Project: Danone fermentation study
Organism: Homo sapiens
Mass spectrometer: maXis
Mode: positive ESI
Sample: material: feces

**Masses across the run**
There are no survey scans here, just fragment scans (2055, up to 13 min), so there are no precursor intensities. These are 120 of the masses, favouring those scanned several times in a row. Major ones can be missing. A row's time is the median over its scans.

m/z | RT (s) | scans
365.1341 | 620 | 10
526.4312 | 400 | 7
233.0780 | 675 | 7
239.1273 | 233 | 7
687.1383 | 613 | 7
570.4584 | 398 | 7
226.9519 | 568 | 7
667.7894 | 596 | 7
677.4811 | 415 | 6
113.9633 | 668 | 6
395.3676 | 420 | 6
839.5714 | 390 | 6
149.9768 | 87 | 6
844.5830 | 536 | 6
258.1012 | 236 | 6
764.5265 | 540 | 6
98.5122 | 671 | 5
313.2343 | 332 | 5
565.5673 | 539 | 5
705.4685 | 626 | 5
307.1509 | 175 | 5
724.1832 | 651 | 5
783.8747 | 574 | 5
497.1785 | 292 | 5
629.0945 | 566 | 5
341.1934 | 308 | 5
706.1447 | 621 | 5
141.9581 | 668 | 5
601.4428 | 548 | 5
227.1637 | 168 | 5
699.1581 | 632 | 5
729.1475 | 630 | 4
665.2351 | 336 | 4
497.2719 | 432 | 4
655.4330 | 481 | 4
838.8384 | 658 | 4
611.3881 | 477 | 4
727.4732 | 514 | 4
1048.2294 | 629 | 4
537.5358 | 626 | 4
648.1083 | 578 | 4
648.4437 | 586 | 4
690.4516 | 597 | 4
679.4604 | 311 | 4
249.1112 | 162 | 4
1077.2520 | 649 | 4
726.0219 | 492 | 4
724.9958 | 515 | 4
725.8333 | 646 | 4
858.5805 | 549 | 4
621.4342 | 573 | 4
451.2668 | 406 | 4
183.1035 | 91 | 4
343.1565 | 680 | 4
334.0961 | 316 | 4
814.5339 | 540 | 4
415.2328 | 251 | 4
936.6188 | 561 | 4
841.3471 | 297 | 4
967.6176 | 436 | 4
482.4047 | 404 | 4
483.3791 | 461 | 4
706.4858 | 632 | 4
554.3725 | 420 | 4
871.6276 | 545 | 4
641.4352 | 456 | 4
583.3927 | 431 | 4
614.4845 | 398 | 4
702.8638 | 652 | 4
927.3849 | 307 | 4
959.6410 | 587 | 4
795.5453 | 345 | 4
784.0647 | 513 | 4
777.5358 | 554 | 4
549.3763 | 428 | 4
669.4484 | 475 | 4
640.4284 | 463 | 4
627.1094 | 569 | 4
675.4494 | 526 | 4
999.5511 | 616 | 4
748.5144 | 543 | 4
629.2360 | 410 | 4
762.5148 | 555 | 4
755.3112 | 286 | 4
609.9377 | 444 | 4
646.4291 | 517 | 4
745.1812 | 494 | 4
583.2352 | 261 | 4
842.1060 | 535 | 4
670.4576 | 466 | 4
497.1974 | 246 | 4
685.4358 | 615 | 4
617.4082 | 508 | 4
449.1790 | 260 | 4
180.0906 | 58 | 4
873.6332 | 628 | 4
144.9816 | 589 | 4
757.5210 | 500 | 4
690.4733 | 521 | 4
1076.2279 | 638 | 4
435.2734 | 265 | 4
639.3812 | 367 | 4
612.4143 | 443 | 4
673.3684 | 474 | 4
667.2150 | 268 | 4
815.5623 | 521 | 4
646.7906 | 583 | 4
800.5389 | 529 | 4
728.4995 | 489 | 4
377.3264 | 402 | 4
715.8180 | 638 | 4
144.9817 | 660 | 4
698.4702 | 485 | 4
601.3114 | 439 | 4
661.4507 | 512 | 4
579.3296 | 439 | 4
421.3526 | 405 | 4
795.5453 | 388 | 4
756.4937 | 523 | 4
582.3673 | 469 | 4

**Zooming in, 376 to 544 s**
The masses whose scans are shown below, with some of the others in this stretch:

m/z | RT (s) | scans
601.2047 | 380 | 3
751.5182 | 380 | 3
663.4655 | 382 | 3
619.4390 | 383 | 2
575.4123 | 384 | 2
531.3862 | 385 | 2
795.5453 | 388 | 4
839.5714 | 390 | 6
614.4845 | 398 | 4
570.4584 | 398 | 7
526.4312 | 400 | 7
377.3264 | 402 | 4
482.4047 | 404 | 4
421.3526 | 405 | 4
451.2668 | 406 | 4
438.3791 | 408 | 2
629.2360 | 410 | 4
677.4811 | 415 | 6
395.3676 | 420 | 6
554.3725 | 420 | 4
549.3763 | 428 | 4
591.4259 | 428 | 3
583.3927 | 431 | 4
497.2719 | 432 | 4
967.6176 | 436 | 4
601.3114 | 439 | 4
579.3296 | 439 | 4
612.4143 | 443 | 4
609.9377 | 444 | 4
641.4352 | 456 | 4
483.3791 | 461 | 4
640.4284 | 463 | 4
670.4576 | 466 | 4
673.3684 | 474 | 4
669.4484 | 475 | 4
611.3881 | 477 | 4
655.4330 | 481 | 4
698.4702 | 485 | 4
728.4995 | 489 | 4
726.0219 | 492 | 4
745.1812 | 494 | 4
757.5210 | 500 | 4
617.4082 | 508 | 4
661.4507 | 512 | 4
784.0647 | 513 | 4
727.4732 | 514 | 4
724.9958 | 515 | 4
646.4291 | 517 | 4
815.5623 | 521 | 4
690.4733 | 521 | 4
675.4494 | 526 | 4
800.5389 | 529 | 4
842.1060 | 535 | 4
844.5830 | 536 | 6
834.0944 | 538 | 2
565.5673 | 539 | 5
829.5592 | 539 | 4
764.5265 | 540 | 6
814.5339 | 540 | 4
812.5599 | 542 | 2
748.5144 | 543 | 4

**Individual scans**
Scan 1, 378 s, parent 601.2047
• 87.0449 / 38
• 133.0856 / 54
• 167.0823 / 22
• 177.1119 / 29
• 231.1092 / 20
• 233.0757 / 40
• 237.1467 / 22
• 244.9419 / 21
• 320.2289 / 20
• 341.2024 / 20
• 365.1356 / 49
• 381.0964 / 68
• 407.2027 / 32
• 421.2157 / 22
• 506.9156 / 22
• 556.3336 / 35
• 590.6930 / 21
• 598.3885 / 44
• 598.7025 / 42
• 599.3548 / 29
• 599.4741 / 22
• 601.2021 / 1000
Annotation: Ion formula probably C32H34NaO10+. This scan alone may not settle the call.

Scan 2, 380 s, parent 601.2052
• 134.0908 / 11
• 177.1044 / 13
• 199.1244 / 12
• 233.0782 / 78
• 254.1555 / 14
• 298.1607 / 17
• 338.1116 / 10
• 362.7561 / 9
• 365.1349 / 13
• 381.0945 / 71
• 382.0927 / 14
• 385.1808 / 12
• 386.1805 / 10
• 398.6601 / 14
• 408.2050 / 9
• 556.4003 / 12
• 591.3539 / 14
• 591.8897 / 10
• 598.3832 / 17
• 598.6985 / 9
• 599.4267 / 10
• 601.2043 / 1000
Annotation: Ion formula probably C32H34NaO10+. This scan alone may not settle the call.

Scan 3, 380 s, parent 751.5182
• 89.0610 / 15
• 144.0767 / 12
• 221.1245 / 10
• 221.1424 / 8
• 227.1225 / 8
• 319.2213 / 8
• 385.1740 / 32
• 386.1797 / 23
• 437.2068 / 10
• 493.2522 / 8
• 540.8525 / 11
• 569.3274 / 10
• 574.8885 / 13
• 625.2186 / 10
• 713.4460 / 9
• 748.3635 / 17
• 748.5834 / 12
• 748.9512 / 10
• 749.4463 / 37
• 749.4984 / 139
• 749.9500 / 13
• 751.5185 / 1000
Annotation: Ion formula probably C37H76NaO13+. Another ion of the same compound would help confirm this.

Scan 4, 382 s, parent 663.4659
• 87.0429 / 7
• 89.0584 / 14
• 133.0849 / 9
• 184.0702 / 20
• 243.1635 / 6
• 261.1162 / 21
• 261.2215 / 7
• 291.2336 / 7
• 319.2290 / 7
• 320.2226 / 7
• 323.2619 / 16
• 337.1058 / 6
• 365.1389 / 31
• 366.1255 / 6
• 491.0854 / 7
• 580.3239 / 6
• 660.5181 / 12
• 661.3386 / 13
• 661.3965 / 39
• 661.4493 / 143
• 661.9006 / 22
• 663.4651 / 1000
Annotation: Ion formula probably C33H68NaO11+. Another ion of the same compound would help confirm this.

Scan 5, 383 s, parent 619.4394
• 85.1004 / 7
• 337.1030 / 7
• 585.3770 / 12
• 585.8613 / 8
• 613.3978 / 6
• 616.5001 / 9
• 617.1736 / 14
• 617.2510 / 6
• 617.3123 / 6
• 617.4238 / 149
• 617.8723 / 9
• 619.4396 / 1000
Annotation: Ion formula probably C31H64NaO10+. Another ion of the same compound would help confirm this.

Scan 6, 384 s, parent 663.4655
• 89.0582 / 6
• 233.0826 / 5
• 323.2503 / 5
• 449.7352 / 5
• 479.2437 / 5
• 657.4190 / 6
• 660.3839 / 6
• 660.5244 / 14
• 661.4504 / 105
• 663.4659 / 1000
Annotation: Ion formula probably C33H68NaO11+. Another ion of the same compound would help confirm this.

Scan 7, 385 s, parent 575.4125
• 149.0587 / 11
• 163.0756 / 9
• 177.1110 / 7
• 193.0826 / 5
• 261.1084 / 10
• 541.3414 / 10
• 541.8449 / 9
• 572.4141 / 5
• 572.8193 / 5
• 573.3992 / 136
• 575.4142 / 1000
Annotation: Ion formula probably C29H60NaO9+. Another ion of the same compound would help confirm this.

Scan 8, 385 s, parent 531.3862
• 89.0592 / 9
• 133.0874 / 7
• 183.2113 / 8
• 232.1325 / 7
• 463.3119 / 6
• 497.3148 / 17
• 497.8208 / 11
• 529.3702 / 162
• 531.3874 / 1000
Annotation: Ion formula probably C27H56NaO8+. Another ion of the same compound would help confirm this.

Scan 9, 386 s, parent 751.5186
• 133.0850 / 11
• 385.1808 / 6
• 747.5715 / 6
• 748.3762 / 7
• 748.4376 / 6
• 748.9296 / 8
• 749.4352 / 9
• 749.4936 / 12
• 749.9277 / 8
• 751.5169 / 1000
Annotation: Ion formula probably C37H76NaO13+. Another ion of the same compound would help confirm this.

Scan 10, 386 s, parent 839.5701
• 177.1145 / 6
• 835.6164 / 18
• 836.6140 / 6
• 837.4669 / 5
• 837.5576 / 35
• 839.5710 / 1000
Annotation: Ion formula probably C41H84NaO15+. Another ion of the same compound would help confirm this.

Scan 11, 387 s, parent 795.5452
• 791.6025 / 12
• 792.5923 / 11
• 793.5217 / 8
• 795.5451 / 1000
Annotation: Ion formula probably C39H80NaO14+. Another ion of the same compound would help confirm this.

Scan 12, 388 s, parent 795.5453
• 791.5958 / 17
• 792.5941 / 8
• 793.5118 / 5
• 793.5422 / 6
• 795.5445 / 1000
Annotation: Ion formula probably C39H80NaO14+. Another ion of the same compound would help confirm this.

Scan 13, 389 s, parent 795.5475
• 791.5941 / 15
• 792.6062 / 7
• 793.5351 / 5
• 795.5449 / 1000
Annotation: Ion formula probably C39H80NaO14+. Another ion of the same compound would help confirm this.

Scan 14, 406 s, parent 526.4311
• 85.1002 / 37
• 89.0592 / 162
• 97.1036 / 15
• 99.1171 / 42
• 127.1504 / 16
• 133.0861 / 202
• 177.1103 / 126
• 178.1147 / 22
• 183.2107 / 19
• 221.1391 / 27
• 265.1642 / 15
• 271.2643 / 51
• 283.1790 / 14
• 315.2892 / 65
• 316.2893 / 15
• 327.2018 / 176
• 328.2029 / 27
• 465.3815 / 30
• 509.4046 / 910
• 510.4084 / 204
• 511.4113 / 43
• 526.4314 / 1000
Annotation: Ion C27H60NO8+, likely [M+NH4]+ of C27H56O8; structure open.
Candidates for C27H56O8 [M+NH4]+, with the chance of each:
CCCCCCCCCCCCCOCCOCCOCCOCCOCCOCCOCCO: 23%
CC(C)CCCCCCCCCCOCCOCCOCCOCCOCCOCCOCCO: 16%
not listed: 61%
Annotated peaks:
85.1002 C6H13+
99.1171 C7H15+
271.2643 C17H35O2+
327.2018 C14H31O8+
509.4046 C27H57O8+
526.4314 C27H60NO8+ (precursor)

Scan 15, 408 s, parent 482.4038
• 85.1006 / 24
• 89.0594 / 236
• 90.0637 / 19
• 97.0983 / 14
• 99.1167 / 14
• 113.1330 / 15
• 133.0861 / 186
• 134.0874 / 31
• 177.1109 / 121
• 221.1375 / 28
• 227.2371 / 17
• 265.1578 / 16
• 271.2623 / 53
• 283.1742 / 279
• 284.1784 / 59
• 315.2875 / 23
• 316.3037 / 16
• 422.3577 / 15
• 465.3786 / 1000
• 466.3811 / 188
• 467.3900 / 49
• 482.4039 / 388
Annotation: Ion C25H56NO7+, likely [M+NH4]+ of C25H52O7; structure open.
Candidates for C25H52O7 [M+NH4]+, with the chance of each:
CCCCCCCCCCCCCOCCOCCOCCOCCOCCOCCO: 33%
CC(C)CCCCCCCCCCOCCOCCOCCOCCOCCOCCO: 15%
not listed: 52%
Annotated peaks:
283.1742 C12H27O7+
465.3786 C25H53O7+
482.4039 C25H56NO7+ (precursor)

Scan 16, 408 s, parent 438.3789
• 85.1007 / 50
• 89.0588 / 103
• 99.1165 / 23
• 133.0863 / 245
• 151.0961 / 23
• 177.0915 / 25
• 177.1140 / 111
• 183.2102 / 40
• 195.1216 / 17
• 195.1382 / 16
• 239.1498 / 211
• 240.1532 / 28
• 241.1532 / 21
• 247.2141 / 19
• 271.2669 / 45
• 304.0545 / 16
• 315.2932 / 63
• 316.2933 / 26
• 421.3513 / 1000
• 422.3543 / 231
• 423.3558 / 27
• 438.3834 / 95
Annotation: Ion C23H52NO6+, likely [M+NH4]+ of C23H48O6; structure open. Class: Organooxygen compounds.
Candidates for C23H48O6 [M+NH4]+, with the chance of each:
2-[2-[2-[2-(2-tridecoxyethoxy)ethoxy]ethoxy]ethoxy]ethanol, CCCCCCCCCCCCCOCCOCCOCCOCCOCCO: 37%
CCCCCCCCCCC(C)COCCOCCOCCOCCOCCO (in silico): 3%
not listed: 60%
Annotated peaks:
85.1007 C6H13+
239.1498 C10H23O6+
421.3513 C23H49O6+
438.3834 C23H52NO6+ (precursor)

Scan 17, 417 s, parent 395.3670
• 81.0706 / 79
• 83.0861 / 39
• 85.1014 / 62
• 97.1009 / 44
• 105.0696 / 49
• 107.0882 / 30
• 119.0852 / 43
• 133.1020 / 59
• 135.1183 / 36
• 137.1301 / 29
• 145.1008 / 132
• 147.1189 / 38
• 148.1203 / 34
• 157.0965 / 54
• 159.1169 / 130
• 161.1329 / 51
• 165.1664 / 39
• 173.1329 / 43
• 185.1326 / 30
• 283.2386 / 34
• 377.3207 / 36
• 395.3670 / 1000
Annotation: Composition C29H47+; not identified further.
Annotated peaks:
81.0706 C6H9+
83.0861 C6H11+
85.1014 C6H13+
97.1009 C7H13+
105.0696 C8H9+
119.0852 C9H11+
145.1008 C11H13+
159.1169 C12H15+
161.1329 C12H17+
173.1329 C13H17+
185.1326 C14H17+
395.3670 C29H47+ (precursor)

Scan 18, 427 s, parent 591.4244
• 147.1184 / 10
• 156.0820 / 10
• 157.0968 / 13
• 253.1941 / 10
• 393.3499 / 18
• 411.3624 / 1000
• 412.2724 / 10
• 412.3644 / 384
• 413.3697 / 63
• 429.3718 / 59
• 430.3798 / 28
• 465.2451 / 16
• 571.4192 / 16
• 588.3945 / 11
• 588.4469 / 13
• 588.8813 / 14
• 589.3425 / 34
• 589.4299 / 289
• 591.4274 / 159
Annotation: Ion C35H59O7+, likely [M+H]+ of C35H58O7; structure open.
Candidates for C35H58O7 [M+H]+, with the chance of each:
CCC(CCC(C)C1CCC2C3C(=O)C=C4CC(OC5OC(CO)C(O)C(O)C5O)CCC4(C)C3CCC12C)C(C)C: 47%
not listed: 53%
Annotated peaks:
411.3624 C29H47O+
429.3718 C29H49O2+
591.4274 C35H59O7+ (precursor)

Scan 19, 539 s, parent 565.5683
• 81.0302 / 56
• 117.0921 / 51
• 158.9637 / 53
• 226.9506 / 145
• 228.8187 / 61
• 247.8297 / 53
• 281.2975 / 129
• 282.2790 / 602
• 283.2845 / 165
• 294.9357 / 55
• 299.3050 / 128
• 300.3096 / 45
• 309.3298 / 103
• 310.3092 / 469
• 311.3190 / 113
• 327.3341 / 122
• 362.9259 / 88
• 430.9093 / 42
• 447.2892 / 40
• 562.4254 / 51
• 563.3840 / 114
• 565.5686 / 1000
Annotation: Likely N-[2-(hexadecanoylamino)ethyl]octadecanamide, CCCCCCCCCCCCCCCCCC(=O)NCCNC(=O)CCCCCCCCCCCCCCC or a close isomer (C36H72N2O2, [M+H]+).
Annotated peaks:
282.2790 C18H36NO+
299.3050 C18H39N2O+
310.3092 C20H40NO+
565.5686 C36H73N2O2+ (precursor)

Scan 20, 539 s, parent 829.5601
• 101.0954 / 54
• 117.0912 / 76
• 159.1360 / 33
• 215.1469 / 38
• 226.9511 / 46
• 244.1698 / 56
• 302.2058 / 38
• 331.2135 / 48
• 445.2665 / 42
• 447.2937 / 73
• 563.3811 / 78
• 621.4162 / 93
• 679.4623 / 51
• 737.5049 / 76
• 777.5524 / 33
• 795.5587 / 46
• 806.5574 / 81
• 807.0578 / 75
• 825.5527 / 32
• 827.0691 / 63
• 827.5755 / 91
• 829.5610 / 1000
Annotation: By mass alone: 117.0912 C6H13O2+.

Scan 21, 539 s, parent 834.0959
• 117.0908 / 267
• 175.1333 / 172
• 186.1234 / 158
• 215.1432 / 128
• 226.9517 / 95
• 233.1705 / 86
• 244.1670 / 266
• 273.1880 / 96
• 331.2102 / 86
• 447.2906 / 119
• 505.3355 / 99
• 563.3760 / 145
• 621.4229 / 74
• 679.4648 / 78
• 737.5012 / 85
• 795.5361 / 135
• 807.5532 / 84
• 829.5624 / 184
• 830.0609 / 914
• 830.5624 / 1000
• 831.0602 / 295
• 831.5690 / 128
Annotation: No annotation.

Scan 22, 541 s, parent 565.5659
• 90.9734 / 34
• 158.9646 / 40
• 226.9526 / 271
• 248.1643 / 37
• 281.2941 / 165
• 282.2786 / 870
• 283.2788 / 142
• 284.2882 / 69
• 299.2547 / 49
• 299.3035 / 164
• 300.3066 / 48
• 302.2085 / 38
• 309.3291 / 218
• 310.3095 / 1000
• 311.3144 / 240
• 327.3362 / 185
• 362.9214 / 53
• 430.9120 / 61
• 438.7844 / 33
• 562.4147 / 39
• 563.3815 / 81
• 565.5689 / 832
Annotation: Likely N-[2-(hexadecanoylamino)ethyl]octadecanamide, CCCCCCCCCCCCCCCCCC(=O)NCCNC(=O)CCCCCCCCCCCCCCC or a close isomer (C36H72N2O2, [M+H]+). This scan alone may not settle the call.
Annotated peaks:
281.2941 C18H37N2+
282.2786 C18H36NO+
310.3095 C20H40NO+
327.3362 C20H43N2O+
565.5689 C36H73N2O2+ (precursor)

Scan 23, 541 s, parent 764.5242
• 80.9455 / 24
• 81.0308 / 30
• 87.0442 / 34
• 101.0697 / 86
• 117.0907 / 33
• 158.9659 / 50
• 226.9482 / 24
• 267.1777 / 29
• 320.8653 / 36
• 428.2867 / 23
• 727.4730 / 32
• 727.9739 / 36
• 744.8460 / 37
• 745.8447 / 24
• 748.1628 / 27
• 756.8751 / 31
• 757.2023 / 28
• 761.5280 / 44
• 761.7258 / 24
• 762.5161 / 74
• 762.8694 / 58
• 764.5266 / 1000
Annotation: Ion formula probably C43H75NO8P+. This scan alone may not settle the call.

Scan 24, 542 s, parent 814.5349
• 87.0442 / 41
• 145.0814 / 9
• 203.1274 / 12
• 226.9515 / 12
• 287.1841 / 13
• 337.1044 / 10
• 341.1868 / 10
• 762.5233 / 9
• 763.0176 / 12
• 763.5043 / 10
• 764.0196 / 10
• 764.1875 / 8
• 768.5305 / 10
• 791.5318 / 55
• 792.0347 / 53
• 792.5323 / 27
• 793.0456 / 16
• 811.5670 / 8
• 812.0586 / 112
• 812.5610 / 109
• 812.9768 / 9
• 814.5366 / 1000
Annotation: By mass alone: 87.0442 C4H7O2+.

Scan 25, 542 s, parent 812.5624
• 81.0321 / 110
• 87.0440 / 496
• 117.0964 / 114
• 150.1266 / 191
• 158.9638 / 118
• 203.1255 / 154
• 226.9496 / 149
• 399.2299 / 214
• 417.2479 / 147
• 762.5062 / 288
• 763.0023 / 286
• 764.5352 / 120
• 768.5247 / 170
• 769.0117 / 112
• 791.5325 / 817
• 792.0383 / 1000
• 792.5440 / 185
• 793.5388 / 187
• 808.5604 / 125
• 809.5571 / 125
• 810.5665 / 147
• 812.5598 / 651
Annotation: By mass alone: 150.1266 C10H16N+, 87.0440 C4H7O2+.

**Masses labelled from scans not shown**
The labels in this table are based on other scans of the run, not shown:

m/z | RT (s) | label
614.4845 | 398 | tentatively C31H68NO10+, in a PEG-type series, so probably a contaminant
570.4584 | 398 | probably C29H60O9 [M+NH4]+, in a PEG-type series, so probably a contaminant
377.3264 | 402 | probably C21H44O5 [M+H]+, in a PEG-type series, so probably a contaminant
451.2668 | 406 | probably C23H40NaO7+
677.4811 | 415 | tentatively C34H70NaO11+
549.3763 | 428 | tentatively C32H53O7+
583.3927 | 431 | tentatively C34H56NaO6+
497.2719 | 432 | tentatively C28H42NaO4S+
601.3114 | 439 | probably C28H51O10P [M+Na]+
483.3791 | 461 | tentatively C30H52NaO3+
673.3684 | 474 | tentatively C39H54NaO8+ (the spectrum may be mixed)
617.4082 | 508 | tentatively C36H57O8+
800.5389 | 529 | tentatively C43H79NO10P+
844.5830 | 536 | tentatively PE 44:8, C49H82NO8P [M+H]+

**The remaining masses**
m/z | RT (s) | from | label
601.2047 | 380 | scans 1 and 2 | tentatively C32H34NaO10+
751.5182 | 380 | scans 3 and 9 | tentatively C37H76NaO13+, in a PEG-type series, so probably a contaminant
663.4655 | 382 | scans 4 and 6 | tentatively C33H68NaO11+, in a PEG-type series, so probably a contaminant
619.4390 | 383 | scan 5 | tentatively C31H64NaO10+, in a PEG-type series, so probably a contaminant
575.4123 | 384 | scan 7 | tentatively C29H60NaO9+, in a PEG-type series, so probably a contaminant
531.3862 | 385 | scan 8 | tentatively C27H56NaO8+, in a PEG-type series, so probably a contaminant
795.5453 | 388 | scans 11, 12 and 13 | tentatively C39H80NaO14+, in a PEG-type series, so probably a contaminant
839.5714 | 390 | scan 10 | tentatively C41H84NaO15+, in a PEG-type series, so probably a contaminant
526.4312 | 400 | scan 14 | probably C27H56O8 [M+NH4]+, in a PEG-type series, so probably a contaminant
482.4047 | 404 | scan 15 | probably C25H52O7 [M+NH4]+, in a PEG-type series, so probably a contaminant
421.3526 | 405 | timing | probably [M+H]+ of the molecule that gives 438.3791 (C23H48O6), in a PEG-type series, so probably a contaminant
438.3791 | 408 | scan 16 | probably C23H48O6 [M+NH4]+, in a PEG-type series, so probably a contaminant
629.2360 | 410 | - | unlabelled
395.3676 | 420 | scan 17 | C29H47+
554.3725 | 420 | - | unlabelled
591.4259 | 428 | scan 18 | probably C35H58O7 [M+H]+
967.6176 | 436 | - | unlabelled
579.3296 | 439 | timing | probably [M+H]+ of the molecule that gives 601.3114 (C28H51O10P)
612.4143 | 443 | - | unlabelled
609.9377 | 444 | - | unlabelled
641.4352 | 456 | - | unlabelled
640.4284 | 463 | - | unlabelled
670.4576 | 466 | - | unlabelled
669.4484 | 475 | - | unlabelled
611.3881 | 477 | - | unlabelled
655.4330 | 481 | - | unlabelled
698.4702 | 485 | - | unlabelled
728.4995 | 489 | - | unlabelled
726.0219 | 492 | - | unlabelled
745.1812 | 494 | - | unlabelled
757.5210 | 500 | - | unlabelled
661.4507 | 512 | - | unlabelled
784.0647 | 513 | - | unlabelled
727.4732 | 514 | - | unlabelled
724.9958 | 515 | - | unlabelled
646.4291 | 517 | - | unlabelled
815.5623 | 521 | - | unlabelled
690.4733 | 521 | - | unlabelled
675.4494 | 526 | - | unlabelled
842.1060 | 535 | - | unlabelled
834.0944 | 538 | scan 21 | unlabelled
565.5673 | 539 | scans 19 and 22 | likely N-[2-(hexadecanoylamino)ethyl]octadecanamide or an isomer, C36H72N2O2 [M+H]+, usually a lab contaminant
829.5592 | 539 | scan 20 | unlabelled
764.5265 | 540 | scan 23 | tentatively C43H75NO8P+
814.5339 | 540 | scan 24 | unlabelled
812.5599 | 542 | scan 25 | unlabelled
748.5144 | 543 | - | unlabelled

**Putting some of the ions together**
- At 408 s, 2 masses probably come from one molecule, C23H48O6, in a PEG-type series, so probably a contaminant: 438.3791 [M+NH4]+ and 421.3526 [M+H]+.
- At 439 s, 2 masses probably come from one molecule, C28H51O10P: 601.3114 [M+Na]+ and 579.3296 [M+H]+.